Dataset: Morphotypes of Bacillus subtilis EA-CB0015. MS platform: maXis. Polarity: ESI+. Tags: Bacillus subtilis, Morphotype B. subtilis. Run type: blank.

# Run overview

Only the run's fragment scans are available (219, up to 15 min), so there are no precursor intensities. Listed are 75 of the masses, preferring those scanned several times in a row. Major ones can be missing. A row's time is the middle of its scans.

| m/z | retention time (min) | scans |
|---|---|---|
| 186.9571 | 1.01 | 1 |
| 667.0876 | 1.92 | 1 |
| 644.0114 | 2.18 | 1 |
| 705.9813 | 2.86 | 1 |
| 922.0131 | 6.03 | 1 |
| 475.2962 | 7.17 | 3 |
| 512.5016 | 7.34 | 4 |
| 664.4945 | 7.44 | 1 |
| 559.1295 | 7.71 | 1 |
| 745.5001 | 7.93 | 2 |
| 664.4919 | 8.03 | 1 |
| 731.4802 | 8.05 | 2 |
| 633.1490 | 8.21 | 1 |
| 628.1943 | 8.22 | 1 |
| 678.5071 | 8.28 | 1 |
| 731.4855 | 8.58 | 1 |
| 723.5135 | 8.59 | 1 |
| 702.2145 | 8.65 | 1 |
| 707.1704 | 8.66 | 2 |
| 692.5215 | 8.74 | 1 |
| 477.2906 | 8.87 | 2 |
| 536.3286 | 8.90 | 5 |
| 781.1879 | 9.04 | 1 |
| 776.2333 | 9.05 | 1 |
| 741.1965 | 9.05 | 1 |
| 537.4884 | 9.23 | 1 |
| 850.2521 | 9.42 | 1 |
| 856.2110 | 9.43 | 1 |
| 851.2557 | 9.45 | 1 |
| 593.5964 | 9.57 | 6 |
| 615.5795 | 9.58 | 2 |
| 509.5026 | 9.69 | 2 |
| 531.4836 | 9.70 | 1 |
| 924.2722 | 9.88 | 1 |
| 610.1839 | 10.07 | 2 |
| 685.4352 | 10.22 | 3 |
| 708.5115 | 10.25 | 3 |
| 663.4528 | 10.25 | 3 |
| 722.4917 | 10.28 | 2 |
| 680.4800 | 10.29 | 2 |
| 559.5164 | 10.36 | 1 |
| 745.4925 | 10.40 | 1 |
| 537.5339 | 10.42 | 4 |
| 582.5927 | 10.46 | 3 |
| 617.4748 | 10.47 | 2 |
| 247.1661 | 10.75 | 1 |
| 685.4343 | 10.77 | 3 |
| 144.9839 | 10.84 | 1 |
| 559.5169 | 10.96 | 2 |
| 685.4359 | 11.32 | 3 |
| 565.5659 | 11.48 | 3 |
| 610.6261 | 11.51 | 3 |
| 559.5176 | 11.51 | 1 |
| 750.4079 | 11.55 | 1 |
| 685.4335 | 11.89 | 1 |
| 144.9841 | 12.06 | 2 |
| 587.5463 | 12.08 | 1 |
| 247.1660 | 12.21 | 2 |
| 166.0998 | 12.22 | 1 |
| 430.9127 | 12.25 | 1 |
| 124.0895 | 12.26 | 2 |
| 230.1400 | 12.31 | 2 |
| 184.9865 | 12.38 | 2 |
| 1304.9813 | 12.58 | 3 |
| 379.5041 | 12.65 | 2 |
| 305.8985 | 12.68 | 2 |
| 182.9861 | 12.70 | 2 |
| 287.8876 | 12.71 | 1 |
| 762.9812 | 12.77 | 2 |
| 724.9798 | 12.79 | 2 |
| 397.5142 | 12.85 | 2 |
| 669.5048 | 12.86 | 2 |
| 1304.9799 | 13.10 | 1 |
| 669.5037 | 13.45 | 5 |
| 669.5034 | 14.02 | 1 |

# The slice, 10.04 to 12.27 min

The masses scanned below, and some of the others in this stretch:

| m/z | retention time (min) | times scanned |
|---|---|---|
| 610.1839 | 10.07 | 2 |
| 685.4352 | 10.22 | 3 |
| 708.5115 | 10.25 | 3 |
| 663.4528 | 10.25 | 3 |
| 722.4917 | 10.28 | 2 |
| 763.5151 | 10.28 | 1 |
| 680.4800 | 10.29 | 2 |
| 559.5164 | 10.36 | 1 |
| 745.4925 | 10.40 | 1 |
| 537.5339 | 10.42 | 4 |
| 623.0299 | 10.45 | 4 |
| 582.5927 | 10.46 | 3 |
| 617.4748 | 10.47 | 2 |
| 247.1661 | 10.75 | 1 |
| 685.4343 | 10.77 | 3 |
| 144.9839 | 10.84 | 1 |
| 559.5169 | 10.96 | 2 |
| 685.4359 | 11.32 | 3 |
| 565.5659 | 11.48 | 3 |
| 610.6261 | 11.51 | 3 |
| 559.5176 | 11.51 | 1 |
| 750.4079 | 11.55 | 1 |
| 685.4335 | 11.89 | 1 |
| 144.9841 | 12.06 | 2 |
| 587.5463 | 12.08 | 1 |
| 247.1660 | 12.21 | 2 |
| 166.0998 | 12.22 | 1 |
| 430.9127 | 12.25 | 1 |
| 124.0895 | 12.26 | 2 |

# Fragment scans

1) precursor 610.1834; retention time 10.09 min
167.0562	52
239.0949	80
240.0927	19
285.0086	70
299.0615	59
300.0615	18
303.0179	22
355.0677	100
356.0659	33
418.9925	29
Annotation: Likely siloxane background ion. (p = 0.95)

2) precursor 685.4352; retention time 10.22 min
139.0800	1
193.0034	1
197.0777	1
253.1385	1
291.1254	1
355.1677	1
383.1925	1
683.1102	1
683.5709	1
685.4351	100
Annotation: The ion is C42H63NaO4P+. Another ion of the same compound would help confirm this.

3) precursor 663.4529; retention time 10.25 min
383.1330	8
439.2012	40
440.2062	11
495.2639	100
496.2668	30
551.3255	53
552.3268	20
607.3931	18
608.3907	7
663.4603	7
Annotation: Level 2: Tris(2,4-di-tert-butylphenyl)phosphate | C42H63O4P | [M+H]+ | CC(C)(C)c1ccc(OP(=O)(Oc2ccc(C(C)(C)C)cc2C(C)(C)C)Oc2ccc(C(C)(C)C)cc2C(C)(C)C)c(C(C)(C)C)c1.
Peak formulas, by exact mass: 663.4603 = precursor | 607.3931 = C38H56O4P+ | 551.3255 = C34H48O4P+ | 495.2639 = C30H40O4P+ | 439.2012 = C26H32O4P+

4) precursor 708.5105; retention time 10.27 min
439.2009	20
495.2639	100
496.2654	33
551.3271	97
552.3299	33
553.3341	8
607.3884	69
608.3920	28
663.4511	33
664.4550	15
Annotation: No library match. Tentative formulas, best first: C37H75NO9P+ 0.08. Mass differences fit C2H7N to 663.4511.

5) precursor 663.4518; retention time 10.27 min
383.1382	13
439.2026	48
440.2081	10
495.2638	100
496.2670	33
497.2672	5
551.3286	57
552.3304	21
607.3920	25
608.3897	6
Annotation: Putatively Tris(2,4-di-tert-butylphenyl)phosphate (C42H63O4P, [M+H]+): CC(C)(C)c1ccc(OP(=O)(Oc2ccc(C(C)(C)C)cc2C(C)(C)C)Oc2ccc(C(C)(C)C)cc2C(C)(C)C)c(C(C)(C)C)c1.
Peak formulas, by exact mass: 607.3920 = C38H56O4P+ | 551.3286 = C34H48O4P+ | 495.2638 = C30H40O4P+ | 439.2026 = C26H32O4P+ | 383.1382 = C22H24O4P+

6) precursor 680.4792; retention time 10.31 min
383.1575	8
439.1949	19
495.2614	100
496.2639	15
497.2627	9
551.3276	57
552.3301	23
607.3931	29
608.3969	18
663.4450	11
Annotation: Appears at about the same time as scan 3, and together they fit one molecule, C42H63O4P, as [M+H]+ there and [M+NH4]+ here. The ion is then C42H67NO4P+.

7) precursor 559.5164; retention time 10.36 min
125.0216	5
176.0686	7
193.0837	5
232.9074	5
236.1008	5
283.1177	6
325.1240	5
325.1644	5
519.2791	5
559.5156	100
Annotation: The ion is C34H68N2NaO2+. Another ion of the same compound would help confirm this.

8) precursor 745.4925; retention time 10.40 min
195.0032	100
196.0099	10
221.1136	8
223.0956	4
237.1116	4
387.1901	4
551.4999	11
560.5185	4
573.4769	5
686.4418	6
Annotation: Best ion formula, uncertain: C38H75NaO10P+.
Peak formulas, by exact mass: 221.1136 = C11H18NaO3+ | 195.0032 = C3H9NaO6P+

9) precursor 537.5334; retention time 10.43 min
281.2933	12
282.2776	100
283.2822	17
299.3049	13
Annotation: Tentatively N-[2-(hexadecanoylamino)ethyl]hexadecanamide, CCCCCCCCCCCCCCCC(=O)NCCNC(=O)CCCCCCCCCCCCCCC or a related isomer (C34H68N2O2, [M+H]+). (p = 0.68).
Peak formulas, by exact mass: 299.3049 = C18H39N2O+ | 282.2776 = C18H36NO+

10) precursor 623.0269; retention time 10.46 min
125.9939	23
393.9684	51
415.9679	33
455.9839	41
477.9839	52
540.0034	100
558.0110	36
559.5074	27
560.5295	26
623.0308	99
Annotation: Likely inorganic or metal-containing ion. A better scan would help confirm this. (p = 0.78)

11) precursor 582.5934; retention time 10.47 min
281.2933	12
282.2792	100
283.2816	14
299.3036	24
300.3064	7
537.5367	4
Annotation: Likely N-[2-(hexadecanoylamino)ethyl]octadecanamide, CCCCCCCCCCCCCCCCCC(=O)NCCNC(=O)CCCCCCCCCCCCCCC or a close isomer (C36H72N2O2, [M+NH4]+). (p = 0.71).
Peak formulas, by exact mass: 537.5367 = C34H69N2O2+ | 282.2792 = C18H36NO+ | 281.2933 = C18H37N2+

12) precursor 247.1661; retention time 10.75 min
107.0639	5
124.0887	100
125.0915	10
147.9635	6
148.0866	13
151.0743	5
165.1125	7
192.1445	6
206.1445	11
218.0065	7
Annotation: Best ion formula, uncertain: C12H19N6+. (p = 0.74).
Peak formulas, by exact mass: 165.1125 = C8H13N4+ | 148.0866 = C8H10N3+ | 124.0887 = C6H10N3+

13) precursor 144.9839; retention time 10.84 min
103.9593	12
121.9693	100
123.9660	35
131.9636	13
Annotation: Best ion formula, uncertain: C5H2N2NaS+. A better scan would help confirm this. Much of the strong signal is not assigned to this ion.

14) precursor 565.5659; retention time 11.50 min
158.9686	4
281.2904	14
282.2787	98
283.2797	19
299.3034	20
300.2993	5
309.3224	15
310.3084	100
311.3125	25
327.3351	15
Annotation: The ion is C36H73N2O2+. A better scan would help confirm this.

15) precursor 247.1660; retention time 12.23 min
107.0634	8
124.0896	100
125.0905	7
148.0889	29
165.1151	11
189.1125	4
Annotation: Best ion formula, uncertain: C12H19N6+. A better scan would help confirm this. Much of the strong signal is not assigned to this ion.

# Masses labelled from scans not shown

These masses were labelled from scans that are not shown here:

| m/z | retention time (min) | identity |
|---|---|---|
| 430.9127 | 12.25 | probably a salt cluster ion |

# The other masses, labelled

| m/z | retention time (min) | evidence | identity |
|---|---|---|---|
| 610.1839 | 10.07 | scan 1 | probably a siloxane background ion |
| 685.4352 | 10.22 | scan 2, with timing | probably [M+Na]+ of the molecule that gives 663.4528 (putatively Tris(2,4-di-tert-butylphenyl)phosphate), usually a lab contaminant |
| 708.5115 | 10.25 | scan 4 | no label |
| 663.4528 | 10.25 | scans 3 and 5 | putatively Tris(2,4-di-tert-butylphenyl)phosphate, C42H63O4P [M+H]+, usually a lab contaminant |
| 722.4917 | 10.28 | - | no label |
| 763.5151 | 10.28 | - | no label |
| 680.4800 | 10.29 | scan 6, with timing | probably [M+NH4]+ of the molecule that gives 663.4528 (putatively Tris(2,4-di-tert-butylphenyl)phosphate), usually a lab contaminant |
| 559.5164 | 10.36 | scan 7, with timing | probably [M+Na]+ of the molecule that gives 537.5339 (tentatively N-[2-(hexadecanoylamino)ethyl]hexadecanamide or an isomer), usually a lab contaminant |
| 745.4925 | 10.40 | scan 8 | tentatively C38H75NaO10P+ |
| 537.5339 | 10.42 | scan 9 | tentatively N-[2-(hexadecanoylamino)ethyl]hexadecanamide or an isomer, C34H68N2O2 [M+H]+, usually a lab contaminant |
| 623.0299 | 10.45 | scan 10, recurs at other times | probably an inorganic or metal-containing ion (perhaps background, or a peak's tail) |
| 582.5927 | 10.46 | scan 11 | likely N-[2-(hexadecanoylamino)ethyl]octadecanamide or an isomer, C36H72N2O2 [M+NH4]+, usually a lab contaminant |
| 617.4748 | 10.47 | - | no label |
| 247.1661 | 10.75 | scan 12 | tentatively C12H19N6+ |
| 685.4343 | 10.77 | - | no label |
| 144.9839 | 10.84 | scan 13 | tentatively C5H2N2NaS+ (the spectrum may be mixed) |
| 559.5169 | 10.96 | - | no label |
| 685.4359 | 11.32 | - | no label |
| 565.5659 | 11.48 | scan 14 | probably C36H73N2O2+ |
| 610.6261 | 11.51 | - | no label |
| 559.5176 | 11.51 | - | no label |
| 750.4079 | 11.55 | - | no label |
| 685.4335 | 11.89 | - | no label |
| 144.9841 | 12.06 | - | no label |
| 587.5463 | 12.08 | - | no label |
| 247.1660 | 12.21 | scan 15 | tentatively C12H19N6+ (the spectrum may be mixed) |
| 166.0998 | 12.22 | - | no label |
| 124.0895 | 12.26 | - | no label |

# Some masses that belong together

- At 10.25 min, 3 masses probably come from one molecule, putatively Tris(2,4-di-tert-butylphenyl)phosphate (C42H63O4P), usually a lab contaminant: 663.4528 [M+H]+, 685.4352 [M+Na]+ and 680.4800 [M+NH4]+.
- At 10.42 min, 2 masses probably come from one molecule, tentatively N-[2-(hexadecanoylamino)ethyl]hexadecanamide or an isomer (C34H68N2O2), usually a lab contaminant: 537.5339 [M+H]+ and 559.5164 [M+Na]+.